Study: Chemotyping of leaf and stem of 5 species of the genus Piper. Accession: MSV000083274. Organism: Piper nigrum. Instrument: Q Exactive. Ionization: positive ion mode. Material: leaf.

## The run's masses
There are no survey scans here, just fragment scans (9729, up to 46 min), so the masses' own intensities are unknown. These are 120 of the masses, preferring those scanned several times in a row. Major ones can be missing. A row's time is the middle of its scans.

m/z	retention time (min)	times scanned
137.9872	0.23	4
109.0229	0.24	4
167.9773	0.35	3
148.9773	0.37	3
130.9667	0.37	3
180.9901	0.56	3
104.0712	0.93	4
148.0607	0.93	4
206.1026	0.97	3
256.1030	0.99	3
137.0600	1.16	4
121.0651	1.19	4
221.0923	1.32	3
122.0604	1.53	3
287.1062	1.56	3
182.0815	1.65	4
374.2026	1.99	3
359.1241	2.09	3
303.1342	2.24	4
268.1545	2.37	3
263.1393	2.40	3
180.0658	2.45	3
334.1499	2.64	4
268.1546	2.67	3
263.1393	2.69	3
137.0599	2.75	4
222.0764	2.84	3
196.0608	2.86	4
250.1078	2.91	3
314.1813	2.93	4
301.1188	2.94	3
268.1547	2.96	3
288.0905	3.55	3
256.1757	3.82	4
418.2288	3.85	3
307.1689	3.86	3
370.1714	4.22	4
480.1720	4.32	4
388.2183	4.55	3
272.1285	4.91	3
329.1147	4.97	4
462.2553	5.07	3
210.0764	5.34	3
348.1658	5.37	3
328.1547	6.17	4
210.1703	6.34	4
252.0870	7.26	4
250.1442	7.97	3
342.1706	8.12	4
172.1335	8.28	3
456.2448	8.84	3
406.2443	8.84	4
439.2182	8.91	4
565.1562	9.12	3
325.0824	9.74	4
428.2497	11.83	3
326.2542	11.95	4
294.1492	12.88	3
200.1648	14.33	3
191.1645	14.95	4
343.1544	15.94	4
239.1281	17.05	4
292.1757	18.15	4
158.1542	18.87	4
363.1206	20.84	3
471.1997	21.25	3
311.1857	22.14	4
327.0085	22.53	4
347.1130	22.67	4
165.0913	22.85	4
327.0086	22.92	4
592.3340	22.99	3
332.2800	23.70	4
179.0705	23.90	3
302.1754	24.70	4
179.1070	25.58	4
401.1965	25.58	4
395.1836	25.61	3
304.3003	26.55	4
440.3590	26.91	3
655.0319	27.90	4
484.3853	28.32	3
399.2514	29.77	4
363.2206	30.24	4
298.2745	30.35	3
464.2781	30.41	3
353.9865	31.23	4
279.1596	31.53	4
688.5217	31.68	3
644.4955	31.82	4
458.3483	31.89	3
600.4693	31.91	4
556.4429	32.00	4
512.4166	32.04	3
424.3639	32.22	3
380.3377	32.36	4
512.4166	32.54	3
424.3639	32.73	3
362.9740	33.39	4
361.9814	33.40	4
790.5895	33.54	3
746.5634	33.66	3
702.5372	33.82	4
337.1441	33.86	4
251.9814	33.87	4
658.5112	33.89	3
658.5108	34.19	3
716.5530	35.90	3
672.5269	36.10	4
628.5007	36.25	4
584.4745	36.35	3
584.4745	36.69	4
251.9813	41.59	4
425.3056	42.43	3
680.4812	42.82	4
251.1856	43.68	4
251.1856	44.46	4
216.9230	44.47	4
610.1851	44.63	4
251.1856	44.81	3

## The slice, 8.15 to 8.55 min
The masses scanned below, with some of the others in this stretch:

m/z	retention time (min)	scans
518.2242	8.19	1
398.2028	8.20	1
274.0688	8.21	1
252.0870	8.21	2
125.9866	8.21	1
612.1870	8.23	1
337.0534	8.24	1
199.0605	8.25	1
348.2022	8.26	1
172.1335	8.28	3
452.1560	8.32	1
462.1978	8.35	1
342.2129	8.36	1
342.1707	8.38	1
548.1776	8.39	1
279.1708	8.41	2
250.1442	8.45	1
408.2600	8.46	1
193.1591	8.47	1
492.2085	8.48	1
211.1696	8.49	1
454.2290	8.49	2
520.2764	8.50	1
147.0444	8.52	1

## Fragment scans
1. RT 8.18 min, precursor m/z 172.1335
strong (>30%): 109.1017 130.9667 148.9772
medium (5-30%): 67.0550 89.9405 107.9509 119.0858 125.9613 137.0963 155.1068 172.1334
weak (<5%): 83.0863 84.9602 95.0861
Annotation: Ion C9H18NO2+, likely [M+NH4]+ of C9H14O2; structure open. Much of the strong signal is not assigned to this ion.

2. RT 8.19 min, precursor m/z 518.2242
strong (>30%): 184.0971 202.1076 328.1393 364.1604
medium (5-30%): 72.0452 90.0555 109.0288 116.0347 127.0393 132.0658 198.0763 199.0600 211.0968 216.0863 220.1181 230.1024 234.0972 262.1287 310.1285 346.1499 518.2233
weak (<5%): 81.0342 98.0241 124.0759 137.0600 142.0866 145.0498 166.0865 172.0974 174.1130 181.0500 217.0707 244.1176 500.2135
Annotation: The ion is C23H36NO12+. (p = 0.99).
Annotated peaks: 72.0452 C3H6NO+ | 90.0555 C3H8NO2+ | 109.0288 C6H5O2+ | 116.0347 C4H6NO3+ | 124.0759 C7H10NO+ | 127.0393 C6H7O3+ | 132.0658 C5H10NO3+ | 137.0600 C8H9O2+ | 142.0866 C7H12NO2+ | 166.0865 C9H12NO2+ | 174.1130 C8H16NO3+ | 181.0500 C9H9O4+ | 184.0971 C9H14NO3+ | 198.0763 C9H12NO4+ | 199.0600 C9H11O5+ | 202.1076 C9H16NO4+ | 211.0968 C11H15O4+ | 216.0863 C9H14NO5+ | 217.0707 C9H13O6+ | 220.1181 C9H18NO5+ | 230.1024 C10H16NO5+ | 234.0972 C9H16NO6+ | 262.1287 C11H20NO6+ | 310.1285 C15H20NO6+ | 328.1393 C15H22NO7+ | 346.1499 C15H24NO8+ | 364.1604 C15H26NO9+ | 518.2233 precursor

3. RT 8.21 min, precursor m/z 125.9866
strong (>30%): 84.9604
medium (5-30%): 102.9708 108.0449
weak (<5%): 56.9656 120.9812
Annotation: Probably not a sample metabolite as such: calcium adduct ion, CaC3H4NO2+. (p = 0.65)

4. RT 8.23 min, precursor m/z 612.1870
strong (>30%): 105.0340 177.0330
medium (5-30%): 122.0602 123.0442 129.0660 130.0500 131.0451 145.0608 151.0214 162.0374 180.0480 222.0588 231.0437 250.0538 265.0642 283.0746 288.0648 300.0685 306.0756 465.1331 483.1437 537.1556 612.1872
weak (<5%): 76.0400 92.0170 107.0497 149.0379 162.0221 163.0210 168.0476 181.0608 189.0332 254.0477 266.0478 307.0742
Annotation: Neutral losses: C2H5NO2 to 537.1556, C5H7NO3 to 483.1437. By mass alone: 145.0608 C5H9N2O3+, 130.0500 C5H8NO3+, 129.0660 C5H9N2O2+, 123.0442 C7H7O2+, 122.0602 C7H8NO+.

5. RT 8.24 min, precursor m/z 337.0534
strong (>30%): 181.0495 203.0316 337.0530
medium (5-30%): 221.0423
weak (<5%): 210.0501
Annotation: Candidate ion formulas, none certain: C13H14NaO9+ 0.78. Top candidate: [M+Na]+ of C13H14O9. Assuming C13H14NaO9+: fragments: 221.0423 C9H10NaO5+, 203.0316 C9H8NaO4+, 181.0495 C9H9O4+.

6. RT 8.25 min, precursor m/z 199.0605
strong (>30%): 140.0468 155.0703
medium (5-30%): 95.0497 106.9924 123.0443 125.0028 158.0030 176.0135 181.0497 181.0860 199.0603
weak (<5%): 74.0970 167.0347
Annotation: Likely Syringic acid, COc1cc(C(=O)O)cc(OC)c1O (C9H10O5, [M+H]+). (p = 0.78). Likely class: Benzene and substituted derivatives.
Structure candidates for C9H10O5 [M+H]+, most likely first: Syringic acid, COc1cc(C(=O)O)cc(OC)c1O: 78% | something else: 22%
Annotated peaks: 95.0497 C6H7O+ | 123.0443 C7H7O2+ | 140.0468 C7H8O3+• | 155.0703 C8H11O3+ | 181.0497 C9H9O4+ | 199.0603 precursor

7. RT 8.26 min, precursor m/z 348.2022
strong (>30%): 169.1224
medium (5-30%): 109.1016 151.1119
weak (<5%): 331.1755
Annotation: Ion C16H30NO7+, likely [M+NH4]+ of C16H26O7; structure open. (p = 0.97).
Annotated peaks: 109.1016 C8H13+ | 151.1119 C10H15O+ | 169.1224 C10H17O2+

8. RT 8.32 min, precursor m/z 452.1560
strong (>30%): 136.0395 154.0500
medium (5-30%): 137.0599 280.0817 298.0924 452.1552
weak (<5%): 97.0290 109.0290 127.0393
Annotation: The ion is C21H26NO10+. (p = 0.97). Likely class: Organooxygen compounds.
Annotated peaks: 136.0395 C7H6NO2+ | 137.0599 C8H9O2+ | 154.0500 C7H8NO3+ | 280.0817 C13H14NO6+ | 298.0924 C13H16NO7+ | 452.1552 precursor

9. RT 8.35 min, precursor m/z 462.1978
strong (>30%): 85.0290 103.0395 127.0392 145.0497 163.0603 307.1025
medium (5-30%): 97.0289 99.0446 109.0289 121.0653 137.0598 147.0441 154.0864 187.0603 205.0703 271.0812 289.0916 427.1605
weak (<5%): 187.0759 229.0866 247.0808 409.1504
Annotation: Ion C20H32NO11+, likely [M+NH4]+ of C20H28O11; structure open. (p = 0.99). Likely class: Saccharolipids.
Structure candidates for C20H28O11 [M+NH4]+, most likely first: CC(O)(CC(=O)O)CC(=O)OCC1OC(OCCc2ccc(O)cc2)C(O)C(O)C1O (in silico): 19% | something else: 81%
Annotated peaks: 85.0290 C4H5O2+ | 97.0289 C5H5O2+ | 99.0446 C5H7O2+ | 103.0395 C4H7O3+ | 109.0289 C6H5O2+ | 121.0653 C8H9O+ | 127.0392 C6H7O3+ | 137.0598 C8H9O2+ | 145.0497 C6H9O4+ | 147.0441 C9H7O2+ | 154.0864 C8H12NO2+ | 163.0603 C6H11O5+ | 187.0603 C8H11O5+ | 205.0703 C8H13O6+ | 247.0808 C10H15O7+ | 271.0812 C12H15O7+ | 289.0916 C12H17O8+ | 307.1025 C12H19O9+ | 427.1605 C20H27O10+

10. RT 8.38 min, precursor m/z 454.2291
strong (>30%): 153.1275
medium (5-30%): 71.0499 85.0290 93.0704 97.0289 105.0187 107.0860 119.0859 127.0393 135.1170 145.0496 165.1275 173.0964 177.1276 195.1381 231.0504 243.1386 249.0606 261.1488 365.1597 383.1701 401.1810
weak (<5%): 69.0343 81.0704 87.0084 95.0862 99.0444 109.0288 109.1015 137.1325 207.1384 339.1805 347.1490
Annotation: Ion C19H36NO11+, likely [M+NH4]+ of C19H32O11; structure open. (p = 0.92).
Annotated peaks: 71.0499 C4H7O+ | 81.0704 C6H9+ | 85.0290 C4H5O2+ | 93.0704 C7H9+ | 97.0289 C5H5O2+ | 105.0187 C3H5O4+ | 107.0860 C8H11+ | 109.0288 C6H5O2+ | 109.1015 C8H13+ | 119.0859 C9H11+ | 127.0393 C6H7O3+ | 135.1170 C10H15+ | 137.1325 C10H17+ | 145.0496 C6H9O4+ | 153.1275 C10H17O+ | 165.1275 C11H17O+ | 173.0964 C12H13O+ | 177.1276 C12H17O+ | 195.1381 C12H19O2+ | 231.0504 C9H11O7+ | 243.1386 C16H19O2+ | 249.0606 C9H13O8+ | 261.1488 C16H21O3+ | 339.1805 C18H27O6+ | 365.1597 C19H25O7+ | 383.1701 C19H27O8+ | 401.1810 C19H29O9+

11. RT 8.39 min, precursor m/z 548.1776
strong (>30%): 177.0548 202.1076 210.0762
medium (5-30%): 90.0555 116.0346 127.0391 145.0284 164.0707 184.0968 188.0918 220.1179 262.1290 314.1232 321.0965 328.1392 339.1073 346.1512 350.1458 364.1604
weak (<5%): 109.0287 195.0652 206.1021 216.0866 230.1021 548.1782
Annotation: Best ion formula, uncertain: C26H30NO12+. (p = 0.83).
Annotated peaks: 90.0555 C3H8NO2+ | 109.0287 C6H5O2+ | 116.0346 C4H6NO3+ | 127.0391 C6H7O3+ | 145.0284 C9H5O2+ | 164.0707 C9H10NO2+ | 177.0548 C10H9O3+ | 184.0968 C9H14NO3+ | 188.0918 C8H14NO4+ | 202.1076 C9H16NO4+ | 210.0762 C10H12NO4+ | 216.0866 C9H14NO5+ | 220.1179 C9H18NO5+ | 262.1290 C11H20NO6+ | 314.1232 C14H20NO7+ | 328.1392 C15H22NO7+ | 339.1073 C16H19O8+ | 346.1512 C15H24NO8+ | 350.1458 C14H24NO9+ | 548.1782 precursor

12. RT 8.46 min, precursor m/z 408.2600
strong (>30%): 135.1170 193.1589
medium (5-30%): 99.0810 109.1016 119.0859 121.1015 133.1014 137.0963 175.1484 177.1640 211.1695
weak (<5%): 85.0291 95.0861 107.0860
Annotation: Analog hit: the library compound | CC(=O)CCC1=C(C)C(OC2OC(CO)C(O)C(O)C2O)C(O)CC1(C)C | [M+NH4]+ | delta +2.0157 | +H2. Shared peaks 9, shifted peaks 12. Ion C19H38NO8+, neutral C19H34O8. The link is tentative.
Annotated peaks: 85.0291 C4H5O2+ | 95.0861 C7H11+ | 99.0810 C6H11O+ | 107.0860 C8H11+ | 109.1016 C8H13+ | 119.0859 C9H11+ | 121.1015 C9H13+ | 133.1014 C10H13+ | 135.1170 C10H15+ | 137.0963 C9H13O+ | 175.1484 C13H19+ | 193.1589 C13H21O+ | 211.1695 C13H23O2+

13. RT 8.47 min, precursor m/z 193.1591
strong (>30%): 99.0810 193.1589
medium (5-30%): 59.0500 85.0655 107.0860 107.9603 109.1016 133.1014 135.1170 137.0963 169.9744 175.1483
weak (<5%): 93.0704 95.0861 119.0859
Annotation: The ion is C13H21O+. (p = 1.00).
Annotated peaks: 59.0500 C3H7O+ | 85.0655 C5H9O+ | 93.0704 C7H9+ | 95.0861 C7H11+ | 99.0810 C6H11O+ | 107.0860 C8H11+ | 109.1016 C8H13+ | 119.0859 C9H11+ | 133.1014 C10H13+ | 135.1170 C10H15+ | 137.0963 C9H13O+ | 175.1483 C13H19+ | 193.1589 precursor

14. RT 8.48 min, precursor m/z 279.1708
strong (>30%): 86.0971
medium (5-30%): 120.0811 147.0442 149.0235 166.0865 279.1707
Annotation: Putatively H-Leu-Phe-OH (C15H22N2O3, [M+H]+): CC(C)CC(N)C(=O)NC(Cc1ccccc1)C(=O)O Stereochemistry is not determined. Belongs to Organic acids and derivatives > Carboxylic acids and derivatives.
Annotated peaks: 86.0971 C5H12N+ | 120.0811 C8H10N+ | 149.0235 C8H5O3+ | 166.0865 C9H12NO2+ | 279.1707 precursor

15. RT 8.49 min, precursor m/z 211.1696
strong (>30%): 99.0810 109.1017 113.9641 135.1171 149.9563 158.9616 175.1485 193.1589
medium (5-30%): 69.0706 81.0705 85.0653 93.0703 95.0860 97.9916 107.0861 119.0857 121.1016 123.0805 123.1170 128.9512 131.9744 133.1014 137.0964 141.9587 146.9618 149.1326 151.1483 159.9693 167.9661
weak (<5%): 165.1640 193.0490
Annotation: Ion C13H23O2+, likely [M+H]+ of C13H22O2; structure open. (p = 0.95).
Annotated peaks: 69.0706 C5H9+ | 81.0705 C6H9+ | 85.0653 C5H9O+ | 93.0703 C7H9+ | 95.0860 C7H11+ | 99.0810 C6H11O+ | 107.0861 C8H11+ | 109.1017 C8H13+ | 121.1016 C9H13+ | 123.0805 C8H11O+ | 123.1170 C9H15+ | 133.1014 C10H13+ | 135.1171 C10H15+ | 137.0964 C9H13O+ | 149.1326 C11H17+ | 151.1483 C11H19+ | 165.1640 C12H21+ | 175.1485 C13H19+ | 193.1589 C13H21O+

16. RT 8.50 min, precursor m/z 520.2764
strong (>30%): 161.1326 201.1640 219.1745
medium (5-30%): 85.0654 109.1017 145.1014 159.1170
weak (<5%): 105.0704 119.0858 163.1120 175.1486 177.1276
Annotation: Ion C24H42NO11+, likely [M+NH4]+ of C24H38O11; structure open. (p = 0.98). Likely class: Prenol lipids.
Annotated peaks: 85.0654 C5H9O+ | 109.1017 C8H13+ | 119.0858 C9H11+ | 145.1014 C11H13+ | 159.1170 C12H15+ | 161.1326 C12H17+ | 163.1120 C11H15O+ | 201.1640 C15H21+ | 219.1745 C15H23O+

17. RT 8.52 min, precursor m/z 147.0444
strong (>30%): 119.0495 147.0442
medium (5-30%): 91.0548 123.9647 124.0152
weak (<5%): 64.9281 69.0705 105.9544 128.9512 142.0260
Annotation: The ion is C9H7O2+. (p = 1.00).
Annotated peaks: 91.0548 C7H7+ | 119.0495 C8H7O+ | 147.0442 precursor

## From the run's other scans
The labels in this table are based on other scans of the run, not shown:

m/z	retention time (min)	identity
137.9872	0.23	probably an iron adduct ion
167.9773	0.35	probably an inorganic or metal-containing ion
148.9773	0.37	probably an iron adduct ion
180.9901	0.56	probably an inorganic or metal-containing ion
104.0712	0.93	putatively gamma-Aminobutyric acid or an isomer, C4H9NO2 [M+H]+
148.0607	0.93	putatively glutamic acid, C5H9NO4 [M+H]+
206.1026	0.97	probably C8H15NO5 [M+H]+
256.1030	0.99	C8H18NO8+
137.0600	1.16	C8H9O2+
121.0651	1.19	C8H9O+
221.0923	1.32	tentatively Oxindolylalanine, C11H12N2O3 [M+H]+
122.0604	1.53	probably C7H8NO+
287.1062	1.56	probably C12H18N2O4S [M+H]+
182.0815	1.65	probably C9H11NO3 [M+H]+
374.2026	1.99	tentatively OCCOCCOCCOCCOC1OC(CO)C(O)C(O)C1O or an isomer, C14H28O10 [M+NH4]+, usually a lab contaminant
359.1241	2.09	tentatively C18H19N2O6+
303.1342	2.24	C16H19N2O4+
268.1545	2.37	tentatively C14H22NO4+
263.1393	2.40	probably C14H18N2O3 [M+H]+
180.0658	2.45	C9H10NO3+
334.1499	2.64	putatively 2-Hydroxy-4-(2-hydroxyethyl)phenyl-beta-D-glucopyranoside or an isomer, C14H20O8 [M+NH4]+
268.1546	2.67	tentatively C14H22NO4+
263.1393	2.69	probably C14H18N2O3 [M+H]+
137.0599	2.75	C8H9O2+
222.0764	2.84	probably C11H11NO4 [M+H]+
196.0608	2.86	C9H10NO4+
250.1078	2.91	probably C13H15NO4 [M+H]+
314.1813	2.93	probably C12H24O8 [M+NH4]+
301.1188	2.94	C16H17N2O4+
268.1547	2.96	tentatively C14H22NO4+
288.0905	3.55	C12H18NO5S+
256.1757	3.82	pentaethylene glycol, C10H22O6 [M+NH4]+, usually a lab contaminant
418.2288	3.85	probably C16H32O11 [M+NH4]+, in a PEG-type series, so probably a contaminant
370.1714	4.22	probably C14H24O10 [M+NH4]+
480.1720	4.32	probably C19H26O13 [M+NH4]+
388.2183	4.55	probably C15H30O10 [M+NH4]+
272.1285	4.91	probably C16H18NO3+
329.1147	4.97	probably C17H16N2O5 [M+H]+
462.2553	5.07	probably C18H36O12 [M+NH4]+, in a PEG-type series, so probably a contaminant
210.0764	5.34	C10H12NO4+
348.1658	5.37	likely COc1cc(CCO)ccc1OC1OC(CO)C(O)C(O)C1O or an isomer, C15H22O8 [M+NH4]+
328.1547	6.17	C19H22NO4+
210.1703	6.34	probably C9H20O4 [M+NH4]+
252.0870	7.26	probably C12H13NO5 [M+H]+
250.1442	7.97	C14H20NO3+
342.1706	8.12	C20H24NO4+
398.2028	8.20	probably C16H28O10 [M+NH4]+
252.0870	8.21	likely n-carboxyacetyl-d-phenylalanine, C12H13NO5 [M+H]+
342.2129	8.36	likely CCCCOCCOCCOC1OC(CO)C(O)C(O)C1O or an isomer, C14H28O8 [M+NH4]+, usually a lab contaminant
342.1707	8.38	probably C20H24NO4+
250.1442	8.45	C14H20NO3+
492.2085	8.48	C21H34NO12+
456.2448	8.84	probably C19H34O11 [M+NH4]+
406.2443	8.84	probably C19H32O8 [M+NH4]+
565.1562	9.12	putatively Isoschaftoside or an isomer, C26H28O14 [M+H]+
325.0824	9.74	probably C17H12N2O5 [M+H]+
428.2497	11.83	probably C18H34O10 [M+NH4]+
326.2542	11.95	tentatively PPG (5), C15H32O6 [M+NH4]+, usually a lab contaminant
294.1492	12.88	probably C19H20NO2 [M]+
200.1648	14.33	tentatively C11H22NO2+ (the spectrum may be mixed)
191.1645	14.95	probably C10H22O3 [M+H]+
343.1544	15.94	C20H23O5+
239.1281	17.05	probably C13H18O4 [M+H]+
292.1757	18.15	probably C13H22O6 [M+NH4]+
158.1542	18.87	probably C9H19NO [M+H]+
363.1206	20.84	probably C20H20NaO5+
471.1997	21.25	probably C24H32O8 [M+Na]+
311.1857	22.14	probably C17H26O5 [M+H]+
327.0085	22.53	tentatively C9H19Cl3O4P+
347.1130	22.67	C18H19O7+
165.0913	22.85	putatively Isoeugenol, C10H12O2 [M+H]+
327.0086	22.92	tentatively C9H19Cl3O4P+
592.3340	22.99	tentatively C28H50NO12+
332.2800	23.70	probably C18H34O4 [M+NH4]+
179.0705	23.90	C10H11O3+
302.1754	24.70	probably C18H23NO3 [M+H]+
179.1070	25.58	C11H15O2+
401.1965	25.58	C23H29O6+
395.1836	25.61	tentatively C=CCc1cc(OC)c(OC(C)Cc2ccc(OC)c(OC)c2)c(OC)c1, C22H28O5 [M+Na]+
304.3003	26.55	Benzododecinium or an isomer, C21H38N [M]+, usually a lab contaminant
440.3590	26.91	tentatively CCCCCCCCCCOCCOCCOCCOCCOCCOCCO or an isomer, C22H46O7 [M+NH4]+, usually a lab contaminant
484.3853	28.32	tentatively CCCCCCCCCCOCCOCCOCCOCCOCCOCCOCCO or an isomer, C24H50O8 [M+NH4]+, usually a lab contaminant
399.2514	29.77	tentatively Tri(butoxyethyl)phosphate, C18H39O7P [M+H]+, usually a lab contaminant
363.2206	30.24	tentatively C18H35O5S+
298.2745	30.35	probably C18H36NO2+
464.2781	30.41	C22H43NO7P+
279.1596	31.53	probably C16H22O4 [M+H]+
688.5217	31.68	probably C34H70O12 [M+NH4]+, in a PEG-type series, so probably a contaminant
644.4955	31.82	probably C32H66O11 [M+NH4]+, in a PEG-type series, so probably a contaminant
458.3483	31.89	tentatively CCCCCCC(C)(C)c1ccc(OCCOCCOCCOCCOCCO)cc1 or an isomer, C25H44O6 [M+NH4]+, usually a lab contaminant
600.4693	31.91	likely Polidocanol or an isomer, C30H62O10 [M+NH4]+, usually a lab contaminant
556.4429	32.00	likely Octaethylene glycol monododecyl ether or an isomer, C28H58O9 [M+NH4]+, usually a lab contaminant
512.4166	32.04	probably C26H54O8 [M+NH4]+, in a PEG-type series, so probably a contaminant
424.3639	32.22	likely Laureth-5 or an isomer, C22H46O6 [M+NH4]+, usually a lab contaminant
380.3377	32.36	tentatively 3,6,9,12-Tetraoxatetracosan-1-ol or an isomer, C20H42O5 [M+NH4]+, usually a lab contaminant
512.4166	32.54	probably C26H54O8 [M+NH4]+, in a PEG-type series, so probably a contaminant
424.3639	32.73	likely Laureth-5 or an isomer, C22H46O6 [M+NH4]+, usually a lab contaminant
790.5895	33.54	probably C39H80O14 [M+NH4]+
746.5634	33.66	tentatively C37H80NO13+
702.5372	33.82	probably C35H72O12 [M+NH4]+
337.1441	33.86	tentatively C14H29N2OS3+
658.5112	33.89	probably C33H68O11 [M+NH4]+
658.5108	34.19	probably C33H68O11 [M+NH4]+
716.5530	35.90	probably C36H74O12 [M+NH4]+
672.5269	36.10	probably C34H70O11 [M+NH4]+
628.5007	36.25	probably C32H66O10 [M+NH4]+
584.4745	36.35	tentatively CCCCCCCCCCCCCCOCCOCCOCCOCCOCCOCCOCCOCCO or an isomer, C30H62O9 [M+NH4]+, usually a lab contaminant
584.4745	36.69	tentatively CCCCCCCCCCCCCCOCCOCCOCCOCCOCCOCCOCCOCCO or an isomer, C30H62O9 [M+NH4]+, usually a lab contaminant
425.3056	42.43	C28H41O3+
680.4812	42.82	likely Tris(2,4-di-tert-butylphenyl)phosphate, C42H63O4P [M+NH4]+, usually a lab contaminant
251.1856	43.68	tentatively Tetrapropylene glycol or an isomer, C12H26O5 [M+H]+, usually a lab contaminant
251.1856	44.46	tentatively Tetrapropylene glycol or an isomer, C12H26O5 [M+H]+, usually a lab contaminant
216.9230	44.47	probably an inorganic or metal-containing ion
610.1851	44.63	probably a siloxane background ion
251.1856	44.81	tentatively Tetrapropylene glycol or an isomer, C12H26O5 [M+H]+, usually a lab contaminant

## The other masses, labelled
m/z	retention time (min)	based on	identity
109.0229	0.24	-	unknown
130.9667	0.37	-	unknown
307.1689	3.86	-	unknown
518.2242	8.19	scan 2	C23H36NO12+
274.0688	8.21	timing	probably [M+Na]+ of the molecule that gives 252.0870 (likely n-carboxyacetyl-d-phenylalanine)
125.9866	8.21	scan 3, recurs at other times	probably a calcium adduct ion (perhaps background, or a peak's tail)
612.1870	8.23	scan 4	unknown
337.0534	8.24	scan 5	unknown
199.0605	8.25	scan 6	likely Syringic acid, C9H10O5 [M+H]+
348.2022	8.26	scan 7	probably C16H26O7 [M+NH4]+
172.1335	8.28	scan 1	probably C9H14O2 [M+NH4]+ (the spectrum may be mixed)
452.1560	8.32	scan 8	C21H26NO10+
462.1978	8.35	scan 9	probably C20H28O11 [M+NH4]+
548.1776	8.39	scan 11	tentatively C26H30NO12+
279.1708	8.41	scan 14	putatively H-Leu-Phe-OH or an isomer, C15H22N2O3 [M+H]+
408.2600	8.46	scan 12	probably C19H34O8 [M+NH4]+
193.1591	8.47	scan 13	C13H21O+
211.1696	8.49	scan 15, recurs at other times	probably C13H22O2 [M+H]+ (perhaps background, or a peak's tail)
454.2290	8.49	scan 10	probably C19H32O11 [M+NH4]+
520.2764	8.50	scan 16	probably C24H38O11 [M+NH4]+
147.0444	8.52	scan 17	C9H7O2+
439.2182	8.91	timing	probably [M+H]+ of the molecule that gives 456.2448 (C19H34O11)
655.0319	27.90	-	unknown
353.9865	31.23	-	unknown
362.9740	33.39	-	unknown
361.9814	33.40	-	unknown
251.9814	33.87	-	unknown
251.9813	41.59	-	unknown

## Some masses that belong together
- At 8.21 min, 2 masses probably come from one molecule, likely n-carboxyacetyl-d-phenylalanine (C12H13NO5): 252.0870 [M+H]+ and 274.0688 [M+Na]+.
- At 8.84 min, 2 masses probably come from one molecule, C19H34O11: 456.2448 [M+NH4]+ and 439.2182 [M+H]+.